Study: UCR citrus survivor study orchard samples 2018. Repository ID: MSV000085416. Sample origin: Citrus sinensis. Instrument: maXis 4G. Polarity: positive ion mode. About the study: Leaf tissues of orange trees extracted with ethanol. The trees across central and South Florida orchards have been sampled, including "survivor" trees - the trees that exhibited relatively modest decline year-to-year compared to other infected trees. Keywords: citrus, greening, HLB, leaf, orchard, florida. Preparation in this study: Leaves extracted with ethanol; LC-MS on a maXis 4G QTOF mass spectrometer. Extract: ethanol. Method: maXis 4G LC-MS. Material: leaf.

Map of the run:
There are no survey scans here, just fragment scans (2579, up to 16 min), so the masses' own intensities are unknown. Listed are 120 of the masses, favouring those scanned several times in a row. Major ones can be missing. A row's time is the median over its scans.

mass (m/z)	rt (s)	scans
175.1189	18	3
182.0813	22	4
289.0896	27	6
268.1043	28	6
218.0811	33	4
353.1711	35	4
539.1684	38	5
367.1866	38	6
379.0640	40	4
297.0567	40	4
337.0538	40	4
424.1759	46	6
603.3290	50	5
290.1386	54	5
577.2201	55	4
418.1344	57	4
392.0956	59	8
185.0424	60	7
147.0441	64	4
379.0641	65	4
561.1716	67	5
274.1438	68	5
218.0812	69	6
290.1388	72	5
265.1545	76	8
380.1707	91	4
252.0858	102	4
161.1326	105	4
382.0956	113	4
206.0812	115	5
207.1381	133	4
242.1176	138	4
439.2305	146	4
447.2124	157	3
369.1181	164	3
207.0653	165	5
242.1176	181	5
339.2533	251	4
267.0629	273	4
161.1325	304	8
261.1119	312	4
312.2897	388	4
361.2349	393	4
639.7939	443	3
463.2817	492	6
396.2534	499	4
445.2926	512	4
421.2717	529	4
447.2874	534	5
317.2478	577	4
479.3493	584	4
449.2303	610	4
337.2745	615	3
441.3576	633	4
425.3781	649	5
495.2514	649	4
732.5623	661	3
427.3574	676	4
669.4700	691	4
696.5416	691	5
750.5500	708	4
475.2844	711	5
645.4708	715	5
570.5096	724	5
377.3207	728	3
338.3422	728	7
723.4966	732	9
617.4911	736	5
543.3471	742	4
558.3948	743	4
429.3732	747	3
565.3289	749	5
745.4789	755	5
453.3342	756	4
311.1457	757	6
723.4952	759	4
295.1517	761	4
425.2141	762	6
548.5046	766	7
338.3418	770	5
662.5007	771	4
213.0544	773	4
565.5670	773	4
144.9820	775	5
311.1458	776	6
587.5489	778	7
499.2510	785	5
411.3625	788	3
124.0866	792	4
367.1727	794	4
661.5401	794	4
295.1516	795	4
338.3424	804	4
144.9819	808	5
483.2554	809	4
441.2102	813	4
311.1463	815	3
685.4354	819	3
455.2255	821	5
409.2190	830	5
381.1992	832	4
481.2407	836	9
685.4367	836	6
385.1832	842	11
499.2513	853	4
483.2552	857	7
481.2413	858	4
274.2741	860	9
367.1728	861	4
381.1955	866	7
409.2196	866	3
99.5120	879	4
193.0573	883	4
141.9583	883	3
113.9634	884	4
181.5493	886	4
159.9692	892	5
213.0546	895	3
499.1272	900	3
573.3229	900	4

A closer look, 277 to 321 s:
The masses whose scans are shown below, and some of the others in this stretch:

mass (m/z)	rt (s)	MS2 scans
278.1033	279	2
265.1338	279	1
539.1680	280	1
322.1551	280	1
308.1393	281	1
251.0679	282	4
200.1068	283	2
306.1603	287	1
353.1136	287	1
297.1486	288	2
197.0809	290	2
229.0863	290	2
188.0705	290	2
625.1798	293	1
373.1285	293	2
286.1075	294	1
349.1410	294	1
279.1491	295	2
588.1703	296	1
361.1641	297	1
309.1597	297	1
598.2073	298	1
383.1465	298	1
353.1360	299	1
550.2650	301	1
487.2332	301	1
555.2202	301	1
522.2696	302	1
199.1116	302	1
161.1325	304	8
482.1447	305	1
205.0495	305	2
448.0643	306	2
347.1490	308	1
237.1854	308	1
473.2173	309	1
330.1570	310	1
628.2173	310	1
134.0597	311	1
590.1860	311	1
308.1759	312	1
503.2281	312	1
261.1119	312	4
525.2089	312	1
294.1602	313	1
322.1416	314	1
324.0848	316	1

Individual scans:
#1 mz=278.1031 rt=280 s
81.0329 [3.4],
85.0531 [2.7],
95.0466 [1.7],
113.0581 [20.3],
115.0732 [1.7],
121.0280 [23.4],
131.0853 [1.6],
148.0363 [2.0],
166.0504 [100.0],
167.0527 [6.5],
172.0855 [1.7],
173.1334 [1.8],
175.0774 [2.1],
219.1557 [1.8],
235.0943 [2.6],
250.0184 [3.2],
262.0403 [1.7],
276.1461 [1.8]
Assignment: Tentative formulas, best first: C14H16NO5+, score 0.69. Top candidate: [M+H]+ of C14H15NO5. Under C14H16NO5+: assigned product ions: 166.0504 C8H8NO3+, 121.0280 C7H5O2+. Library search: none.

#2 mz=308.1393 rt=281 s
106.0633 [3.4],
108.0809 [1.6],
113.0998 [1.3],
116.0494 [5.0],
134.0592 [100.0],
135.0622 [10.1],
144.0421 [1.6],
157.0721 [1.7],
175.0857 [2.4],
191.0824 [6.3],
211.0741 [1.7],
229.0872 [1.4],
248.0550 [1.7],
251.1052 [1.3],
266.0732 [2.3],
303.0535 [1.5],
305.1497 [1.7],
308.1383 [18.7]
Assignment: Ion C18H18N3O2+, likely [M+H]+ of C18H17N3O2; structure open.
Chance of each structure for C18H17N3O2 [M+H]+:
  CNc1ccccc1C(=O)NCC(=O)c1c[nH]c2ccccc12 (in silico): 0.14
  Anitrazafen, COc1ccc(-c2nnc(C)nc2-c2ccc(OC)cc2)cc1: 0.06
  other: 0.80
Peak assignments:
  308.1383 C18H18N3O2+ precursor
  191.0824 C10H11N2O2+
  134.0592 C8H8NO+
  116.0494 C8H6N+

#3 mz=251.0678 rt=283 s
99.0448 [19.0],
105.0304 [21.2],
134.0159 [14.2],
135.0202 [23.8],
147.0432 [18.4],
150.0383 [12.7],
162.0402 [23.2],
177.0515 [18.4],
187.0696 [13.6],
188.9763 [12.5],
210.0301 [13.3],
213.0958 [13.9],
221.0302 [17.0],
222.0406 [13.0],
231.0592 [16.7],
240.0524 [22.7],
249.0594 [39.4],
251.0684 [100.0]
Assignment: Ion formula C14H12NaO3+; adduct and structure open. This ion alone may not settle the call.

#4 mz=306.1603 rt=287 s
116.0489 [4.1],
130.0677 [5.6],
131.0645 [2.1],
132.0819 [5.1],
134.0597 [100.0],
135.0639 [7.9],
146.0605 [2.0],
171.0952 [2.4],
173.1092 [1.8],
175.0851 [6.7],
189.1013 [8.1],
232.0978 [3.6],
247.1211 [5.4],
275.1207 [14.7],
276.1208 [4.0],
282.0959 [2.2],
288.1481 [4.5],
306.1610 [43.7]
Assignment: Ion C19H20N3O+, likely [M+H]+ of C19H19N3O; structure open. A better scan would help confirm this.
Chance of each structure for C19H19N3O [M+H]+:
  Goshuyuamide I, CNc1ccccc1C(=O)N1CCc2c([nH]c3ccccc23)C1: 0.24
  other: 0.76
Peak assignments:
  306.1610 C19H20N3O+ precursor
  288.1481 C19H18N3+ (H2O lost)
  189.1013 C11H13N2O+
  134.0597 C8H8NO+
  116.0489 C8H6N+

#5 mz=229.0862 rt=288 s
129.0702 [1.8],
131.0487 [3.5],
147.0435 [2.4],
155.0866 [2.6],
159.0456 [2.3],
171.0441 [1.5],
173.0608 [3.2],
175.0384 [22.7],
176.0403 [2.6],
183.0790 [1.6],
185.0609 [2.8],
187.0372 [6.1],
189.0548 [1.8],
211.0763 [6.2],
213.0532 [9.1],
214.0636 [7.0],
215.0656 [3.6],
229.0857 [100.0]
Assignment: Ion formula C14H13O3+; adduct and structure open. A better scan would help confirm this.

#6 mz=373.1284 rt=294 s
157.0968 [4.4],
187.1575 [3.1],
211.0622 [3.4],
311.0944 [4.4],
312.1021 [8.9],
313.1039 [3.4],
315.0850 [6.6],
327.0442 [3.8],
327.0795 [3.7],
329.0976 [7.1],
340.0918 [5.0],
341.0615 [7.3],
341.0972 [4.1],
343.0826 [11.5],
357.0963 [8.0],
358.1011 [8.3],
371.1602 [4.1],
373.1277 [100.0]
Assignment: Ion C20H21O7+, likely [M+H]+ of C20H20O7; structure open.

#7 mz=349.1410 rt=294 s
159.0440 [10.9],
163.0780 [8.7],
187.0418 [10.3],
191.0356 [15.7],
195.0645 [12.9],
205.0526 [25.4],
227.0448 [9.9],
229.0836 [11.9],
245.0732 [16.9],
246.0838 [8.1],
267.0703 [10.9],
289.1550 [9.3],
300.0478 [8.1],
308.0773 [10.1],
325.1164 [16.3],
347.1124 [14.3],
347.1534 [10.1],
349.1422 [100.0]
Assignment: Ion formula C20H22NaO4+; adduct and structure open. This ion alone may not settle the call.

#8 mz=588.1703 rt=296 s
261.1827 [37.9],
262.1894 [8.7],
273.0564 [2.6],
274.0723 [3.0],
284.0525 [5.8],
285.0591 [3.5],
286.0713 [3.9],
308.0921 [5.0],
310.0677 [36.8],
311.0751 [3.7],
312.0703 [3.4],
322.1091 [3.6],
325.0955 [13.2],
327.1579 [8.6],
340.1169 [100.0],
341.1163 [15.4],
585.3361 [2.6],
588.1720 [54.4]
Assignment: Ion C28H30NO13+, likely [M+H]+ of C28H29NO13; structure open.
Peak assignments:
  588.1720 C28H30NO13+ precursor
  341.1163 C23H17O3+
  340.1169 C19H18NO5+
  327.1579 C20H23O4+
  325.0955 C18H15NO5+•
  310.0677 C14H14O8+•
  308.0921 C18H14NO4+

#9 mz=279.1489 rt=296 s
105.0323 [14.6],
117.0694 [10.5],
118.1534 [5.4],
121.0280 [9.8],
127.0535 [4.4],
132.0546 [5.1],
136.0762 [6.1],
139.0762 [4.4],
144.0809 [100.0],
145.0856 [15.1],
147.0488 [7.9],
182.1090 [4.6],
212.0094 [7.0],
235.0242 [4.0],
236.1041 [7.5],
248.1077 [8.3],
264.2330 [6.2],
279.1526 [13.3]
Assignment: Ion C18H19N2O+, likely [M+H]+ of C18H18N2O; structure open. Class: Indoles and derivatives.
Chance of each structure for C18H18N2O [M+H]+:
  N-[2-(1H-indol-3-yl)ethyl]-2-phenylacetamide, O=C(Cc1ccccc1)NCCc1c[nH]c2ccccc12: 0.19
  other: 0.81
Peak assignments:
  248.1077 C17H14NO+ (CH5N lost)
  144.0809 C10H10N+
  136.0762 C8H10NO+
  127.0535 C10H7+
  117.0694 C9H9+

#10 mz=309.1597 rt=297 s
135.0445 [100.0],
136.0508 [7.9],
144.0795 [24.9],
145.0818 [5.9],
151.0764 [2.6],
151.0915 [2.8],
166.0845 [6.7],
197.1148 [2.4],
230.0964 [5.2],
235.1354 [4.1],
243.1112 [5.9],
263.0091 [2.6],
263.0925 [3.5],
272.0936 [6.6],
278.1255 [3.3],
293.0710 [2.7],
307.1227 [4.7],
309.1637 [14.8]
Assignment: Ion C19H21N2O2+, likely [M+H]+ of C19H20N2O2; structure open. A better scan would help confirm this.
Peak assignments:
  230.0964 C17H12N+
  135.0445 C8H7O2+

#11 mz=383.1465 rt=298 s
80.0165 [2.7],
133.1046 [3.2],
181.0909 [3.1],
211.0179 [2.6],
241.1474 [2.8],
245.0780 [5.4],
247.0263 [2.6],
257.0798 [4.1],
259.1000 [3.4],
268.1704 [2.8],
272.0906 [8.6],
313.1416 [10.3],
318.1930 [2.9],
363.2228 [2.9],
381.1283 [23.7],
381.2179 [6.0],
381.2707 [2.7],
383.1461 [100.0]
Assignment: Ion formula probably C20H24NaO6+. A better scan would help confirm this.

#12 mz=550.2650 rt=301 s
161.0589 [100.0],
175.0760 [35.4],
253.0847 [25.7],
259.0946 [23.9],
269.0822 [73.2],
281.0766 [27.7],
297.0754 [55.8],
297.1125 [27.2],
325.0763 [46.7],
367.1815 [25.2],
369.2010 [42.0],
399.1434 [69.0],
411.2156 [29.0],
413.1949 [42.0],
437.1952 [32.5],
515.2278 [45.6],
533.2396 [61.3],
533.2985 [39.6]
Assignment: Ion formula probably C28H40NO10+.
Peak assignments:
  533.2396 C28H37O10+ (NH3 lost)
  515.2278 C28H35O9+ (H2O + NH3 lost)
  437.1952 C26H29O6+
  413.1949 C24H29O6+
  411.2156 C25H31O5+
  297.1125 C18H17O4+
  297.0754 C17H13O5+
  269.0822 C16H13O4+
  253.0847 C16H13O3+
  175.0760 C11H11O2+
  161.0589 C10H9O2+

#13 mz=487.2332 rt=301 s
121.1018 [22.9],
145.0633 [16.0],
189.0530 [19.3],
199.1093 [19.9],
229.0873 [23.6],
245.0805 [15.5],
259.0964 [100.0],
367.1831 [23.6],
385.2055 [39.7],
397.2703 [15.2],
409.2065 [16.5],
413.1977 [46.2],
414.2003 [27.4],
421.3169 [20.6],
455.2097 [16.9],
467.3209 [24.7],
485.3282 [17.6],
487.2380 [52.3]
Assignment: Small ions: 121.1018 C9H13+. Formula: undetermined. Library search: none.

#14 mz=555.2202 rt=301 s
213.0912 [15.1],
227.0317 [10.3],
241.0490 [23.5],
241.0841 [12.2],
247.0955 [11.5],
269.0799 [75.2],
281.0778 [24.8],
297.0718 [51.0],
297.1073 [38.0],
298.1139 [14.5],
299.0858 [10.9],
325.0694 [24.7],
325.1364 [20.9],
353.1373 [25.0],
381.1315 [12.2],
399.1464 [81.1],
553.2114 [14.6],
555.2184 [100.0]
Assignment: Ion formula probably C28H36NaO10+. A better scan would help confirm this.
Peak assignments:
  297.0718 C15H14NaO5+
  281.0778 C15H14NaO4+
  269.0799 C16H13O4+
  247.0955 C14H15O4+
  241.0841 C13H14NaO3+
  241.0490 C14H9O4+
  227.0317 C11H8NaO4+
  213.0912 C14H13O2+

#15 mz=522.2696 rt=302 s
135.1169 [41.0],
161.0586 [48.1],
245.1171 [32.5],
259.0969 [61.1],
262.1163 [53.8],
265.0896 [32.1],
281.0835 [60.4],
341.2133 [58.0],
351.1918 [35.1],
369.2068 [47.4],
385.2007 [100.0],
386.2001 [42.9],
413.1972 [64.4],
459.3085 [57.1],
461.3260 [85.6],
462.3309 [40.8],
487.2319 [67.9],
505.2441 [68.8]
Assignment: Ion formula probably C27H40NO9+.
Peak assignments:
  505.2441 C27H37O9+ (NH3 lost)
  487.2319 C27H35O8+ (H2O + NH3 lost)
  413.1972 C24H29O6+
  385.2007 C23H29O5+
  369.2068 C23H29O4+
  341.2133 C25H27N+•
  281.0835 C20H11NO+•
  265.0896 C20H11N+•
  259.0969 C15H15O4+
  245.1171 C15H17O3+
  135.1169 C10H15+

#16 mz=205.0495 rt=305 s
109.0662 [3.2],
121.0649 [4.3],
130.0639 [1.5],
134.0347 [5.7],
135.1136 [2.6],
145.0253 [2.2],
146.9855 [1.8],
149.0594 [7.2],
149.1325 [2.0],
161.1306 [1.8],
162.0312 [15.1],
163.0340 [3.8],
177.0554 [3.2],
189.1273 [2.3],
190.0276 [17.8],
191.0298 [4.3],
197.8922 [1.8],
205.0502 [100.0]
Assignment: Ion formula C11H9O4+; adduct and structure open. A better scan would help confirm this.

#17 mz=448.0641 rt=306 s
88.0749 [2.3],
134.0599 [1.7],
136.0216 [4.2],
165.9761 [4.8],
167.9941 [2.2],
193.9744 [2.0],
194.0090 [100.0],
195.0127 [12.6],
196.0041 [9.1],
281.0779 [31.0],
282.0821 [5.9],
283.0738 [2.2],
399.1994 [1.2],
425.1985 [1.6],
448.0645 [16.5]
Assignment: Tentative formulas, best first: C19H18N3O6S2+, score 0.14. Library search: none.

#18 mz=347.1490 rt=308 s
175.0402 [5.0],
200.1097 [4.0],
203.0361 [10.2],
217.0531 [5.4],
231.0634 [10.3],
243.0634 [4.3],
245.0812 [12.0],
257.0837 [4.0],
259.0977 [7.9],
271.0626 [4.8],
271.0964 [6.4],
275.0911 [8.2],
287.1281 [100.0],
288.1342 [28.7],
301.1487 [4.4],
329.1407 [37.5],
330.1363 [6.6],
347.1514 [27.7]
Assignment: Ion formula probably C19H23O6+. This ion alone may not settle the call.
Peak assignments:
  347.1514 C19H23O6+ precursor
  287.1281 C17H19O4+ (C2H4O2 lost)
  275.0911 C15H15O5+ (C4H8O lost)
  271.0964 C16H15O4+ (C3H8O2 lost)
  259.0977 C15H15O4+ (C4H8O2 lost)
  245.0812 C14H13O4+

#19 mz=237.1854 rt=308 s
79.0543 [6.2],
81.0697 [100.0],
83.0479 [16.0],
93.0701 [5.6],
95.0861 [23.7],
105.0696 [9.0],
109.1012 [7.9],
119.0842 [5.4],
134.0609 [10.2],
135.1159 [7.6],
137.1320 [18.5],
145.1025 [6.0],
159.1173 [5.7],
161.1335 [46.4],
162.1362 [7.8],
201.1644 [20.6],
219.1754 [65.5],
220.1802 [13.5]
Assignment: Ion C15H25O2+, likely [M+H]+ of C15H24O2; structure open.
Peak assignments:
  219.1754 C15H23O+ (H2O lost)
  201.1644 C15H21+ (2 H2O lost)
  161.1335 C12H17+ (C3H8O2 lost)
  159.1173 C12H15+
  137.1320 C10H17+
  135.1159 C10H15+
  109.1012 C8H13+
  105.0696 C8H9+
  95.0861 C7H11+
  93.0701 C7H9+
  81.0697 C6H9+
  79.0543 C6H7+

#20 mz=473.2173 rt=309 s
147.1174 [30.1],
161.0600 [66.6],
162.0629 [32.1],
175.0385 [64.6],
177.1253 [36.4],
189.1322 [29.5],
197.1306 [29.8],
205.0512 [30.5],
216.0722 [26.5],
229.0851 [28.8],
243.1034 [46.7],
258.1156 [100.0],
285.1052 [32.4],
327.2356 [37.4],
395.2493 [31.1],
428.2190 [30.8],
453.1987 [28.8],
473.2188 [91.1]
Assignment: Ion formula probably C26H33O8+. A better scan would help confirm this. Much of the strong signal is not assigned to this ion.

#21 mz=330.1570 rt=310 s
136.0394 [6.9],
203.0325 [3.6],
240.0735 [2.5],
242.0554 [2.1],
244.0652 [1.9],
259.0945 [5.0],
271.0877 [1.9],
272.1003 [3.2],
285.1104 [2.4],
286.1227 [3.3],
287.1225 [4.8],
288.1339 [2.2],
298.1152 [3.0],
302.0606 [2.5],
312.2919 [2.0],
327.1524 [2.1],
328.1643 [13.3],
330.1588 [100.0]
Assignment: Ion formula probably C19H21N3NaO+. This ion alone may not settle the call.

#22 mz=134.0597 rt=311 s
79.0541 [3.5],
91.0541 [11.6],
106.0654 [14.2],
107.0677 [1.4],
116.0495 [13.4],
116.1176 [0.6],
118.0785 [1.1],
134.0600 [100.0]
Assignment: Ion formula C8H8NO+; adduct and structure open.
Peak assignments:
  134.0600 C8H8NO+ precursor
  116.0495 C8H6N+ (H2O lost)
  106.0654 C7H8N+ (CO lost)
  91.0541 C7H7+ (HNCO lost)
  79.0541 C6H7+ (C2HNO lost)

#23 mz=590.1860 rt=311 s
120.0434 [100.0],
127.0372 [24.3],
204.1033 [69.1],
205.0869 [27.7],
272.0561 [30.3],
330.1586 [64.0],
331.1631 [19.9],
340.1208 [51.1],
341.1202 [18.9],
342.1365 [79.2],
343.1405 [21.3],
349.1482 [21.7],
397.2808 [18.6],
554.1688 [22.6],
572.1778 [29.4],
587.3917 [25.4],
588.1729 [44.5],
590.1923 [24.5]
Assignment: Formula: undetermined. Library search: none.

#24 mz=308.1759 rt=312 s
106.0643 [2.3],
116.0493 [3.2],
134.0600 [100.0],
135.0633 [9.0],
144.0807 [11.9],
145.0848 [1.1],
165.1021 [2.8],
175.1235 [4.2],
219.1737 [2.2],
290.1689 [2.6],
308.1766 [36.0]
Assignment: [M+H]+ of C19H21N3O, probably Evodiamide, CNc1ccccc1C(=O)N(C)CCc1c[nH]c2ccccc12.
Chance of each structure for C19H21N3O [M+H]+:
  Evodiamide, CNc1ccccc1C(=O)N(C)CCc1c[nH]c2ccccc12: 0.74
  other: 0.26
Peak assignments:
  308.1766 C19H22N3O+ precursor
  175.1235 C11H15N2+ (*N(C)CCc1c[nH]c2ccccc12)
  144.0807 C10H10N+ (*CCc1c[nH]c2ccccc12)
  134.0600 C8H8NO+ (*C(=O)c1ccccc1NC)

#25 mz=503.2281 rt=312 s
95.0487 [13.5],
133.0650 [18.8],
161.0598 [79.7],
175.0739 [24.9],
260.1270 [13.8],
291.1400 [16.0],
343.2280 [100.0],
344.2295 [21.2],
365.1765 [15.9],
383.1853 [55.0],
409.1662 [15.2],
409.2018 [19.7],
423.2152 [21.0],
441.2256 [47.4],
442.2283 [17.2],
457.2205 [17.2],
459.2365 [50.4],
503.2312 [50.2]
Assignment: Precursor loses CO2 to 459.2365. Formula: undetermined. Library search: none.

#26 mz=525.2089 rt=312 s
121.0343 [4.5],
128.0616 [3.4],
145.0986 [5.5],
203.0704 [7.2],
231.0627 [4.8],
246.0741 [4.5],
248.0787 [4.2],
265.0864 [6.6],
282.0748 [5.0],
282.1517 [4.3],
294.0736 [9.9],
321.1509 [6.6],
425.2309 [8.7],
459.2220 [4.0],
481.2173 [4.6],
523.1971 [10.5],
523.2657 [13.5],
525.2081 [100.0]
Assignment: Ion formula probably C27H34NaO9+.

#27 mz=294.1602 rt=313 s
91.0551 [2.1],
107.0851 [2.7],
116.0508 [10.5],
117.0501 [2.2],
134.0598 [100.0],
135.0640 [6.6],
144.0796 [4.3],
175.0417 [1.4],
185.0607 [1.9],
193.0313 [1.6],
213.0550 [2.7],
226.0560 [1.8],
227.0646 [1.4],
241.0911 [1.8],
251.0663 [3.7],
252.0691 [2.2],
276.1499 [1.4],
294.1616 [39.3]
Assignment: Ion C18H20N3O+, likely [M+H]+ of C18H19N3O; structure open. A better scan would help confirm this.
Chance of each structure for C18H19N3O [M+H]+:
  N-[2-(1H-indol-3-yl)ethyl]-2-(methylamino)benzamide, CNc1ccccc1C(=O)NCCc1c[nH]c2ccccc12: 0.12
  3-[(2-propylbenzimidazol-1-yl)methyl]benzamide, CCCc1nc2ccccc2n1Cc1cccc(C(N)=O)c1: 0.04
  other: 0.84
Peak assignments:
  294.1616 C18H20N3O+ precursor
  134.0598 C8H8NO+

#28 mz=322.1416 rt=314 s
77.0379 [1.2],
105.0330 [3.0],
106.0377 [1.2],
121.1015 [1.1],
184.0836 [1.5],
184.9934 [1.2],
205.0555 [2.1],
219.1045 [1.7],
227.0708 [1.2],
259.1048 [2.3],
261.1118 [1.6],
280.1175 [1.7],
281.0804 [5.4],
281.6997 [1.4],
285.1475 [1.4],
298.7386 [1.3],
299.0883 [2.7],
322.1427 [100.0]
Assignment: Small ions: 121.1015 C9H13+, 77.0379 C6H5+. Formula: undetermined. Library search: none.

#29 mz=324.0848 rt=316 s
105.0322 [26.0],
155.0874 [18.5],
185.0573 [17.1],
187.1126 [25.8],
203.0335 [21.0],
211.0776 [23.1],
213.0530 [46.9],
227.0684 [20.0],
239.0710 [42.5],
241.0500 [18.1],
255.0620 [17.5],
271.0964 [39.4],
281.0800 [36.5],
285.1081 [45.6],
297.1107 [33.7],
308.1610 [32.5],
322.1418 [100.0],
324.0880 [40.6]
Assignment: Ion formula probably C16H15NNaO5+. This ion alone may not settle the call.

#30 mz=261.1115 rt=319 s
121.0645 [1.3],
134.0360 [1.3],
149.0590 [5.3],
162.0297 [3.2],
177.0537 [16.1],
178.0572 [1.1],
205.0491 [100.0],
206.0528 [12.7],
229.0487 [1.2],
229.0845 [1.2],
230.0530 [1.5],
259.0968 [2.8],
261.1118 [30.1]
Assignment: Ion formula C15H17O4+; adduct and structure open. Class: Coumarins and derivatives.
Peak assignments:
  261.1118 C15H17O4+ precursor
  205.0491 C11H9O4+ (C4H8 lost)
  177.0537 C10H9O3+ (C5H8O lost)
  149.0590 C9H9O2+

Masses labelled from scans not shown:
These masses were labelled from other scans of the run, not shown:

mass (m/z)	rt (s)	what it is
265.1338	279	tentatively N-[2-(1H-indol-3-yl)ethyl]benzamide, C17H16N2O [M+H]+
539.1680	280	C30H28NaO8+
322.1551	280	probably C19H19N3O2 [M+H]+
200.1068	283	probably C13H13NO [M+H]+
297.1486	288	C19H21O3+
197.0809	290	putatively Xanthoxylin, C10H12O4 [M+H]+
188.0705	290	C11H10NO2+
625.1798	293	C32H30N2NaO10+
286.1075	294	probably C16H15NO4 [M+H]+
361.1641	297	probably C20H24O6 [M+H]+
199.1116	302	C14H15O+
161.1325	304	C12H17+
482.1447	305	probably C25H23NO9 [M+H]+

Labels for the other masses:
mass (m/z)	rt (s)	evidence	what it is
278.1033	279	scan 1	no label
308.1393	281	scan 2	probably C18H17N3O2 [M+H]+
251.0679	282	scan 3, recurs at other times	probably C14H12NaO3+ (perhaps background, or a peak's tail)
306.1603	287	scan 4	probably C19H19N3O [M+H]+
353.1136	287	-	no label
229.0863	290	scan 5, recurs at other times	probably C14H13O3+ (perhaps background, or a peak's tail)
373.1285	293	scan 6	probably C20H20O7 [M+H]+
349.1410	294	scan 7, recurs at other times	probably C20H22NaO4+ (perhaps background, or a peak's tail)
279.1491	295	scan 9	probably C18H18N2O [M+H]+
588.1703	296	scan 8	probably C28H29NO13 [M+H]+
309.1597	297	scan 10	probably C19H20N2O2 [M+H]+
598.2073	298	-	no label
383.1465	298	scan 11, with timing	probably [M+Na]+ of the molecule that gives 361.1641 (C20H24O6)
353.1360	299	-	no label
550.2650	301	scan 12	tentatively C28H40NO10+
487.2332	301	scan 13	no label
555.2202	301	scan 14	tentatively C28H36NaO10+
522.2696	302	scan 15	tentatively C27H40NO9+
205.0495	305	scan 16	probably C11H9O4+
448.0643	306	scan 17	no label
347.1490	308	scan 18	tentatively C19H23O6+
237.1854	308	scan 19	probably C15H24O2 [M+H]+
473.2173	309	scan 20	tentatively C26H33O8+ (the spectrum may be mixed)
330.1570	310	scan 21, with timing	probably [M+Na]+ of the molecule that gives 308.1759 (likely Evodiamide)
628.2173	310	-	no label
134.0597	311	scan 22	C8H8NO+
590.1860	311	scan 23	no label
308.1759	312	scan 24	likely Evodiamide, C19H21N3O [M+H]+
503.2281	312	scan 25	no label
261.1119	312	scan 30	C15H17O4+
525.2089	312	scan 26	tentatively C27H34NaO9+
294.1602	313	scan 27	probably C18H19N3O [M+H]+
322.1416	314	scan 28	no label
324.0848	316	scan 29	tentatively C16H15NNaO5+

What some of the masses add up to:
- At 297 s, 2 masses probably come from one molecule, C20H24O6: 361.1641 [M+H]+ and 383.1465 [M+Na]+.
- At 312 s, 2 masses probably come from one molecule, likely Evodiamide (C19H21N3O): 308.1759 [M+H]+ and 330.1570 [M+Na]+.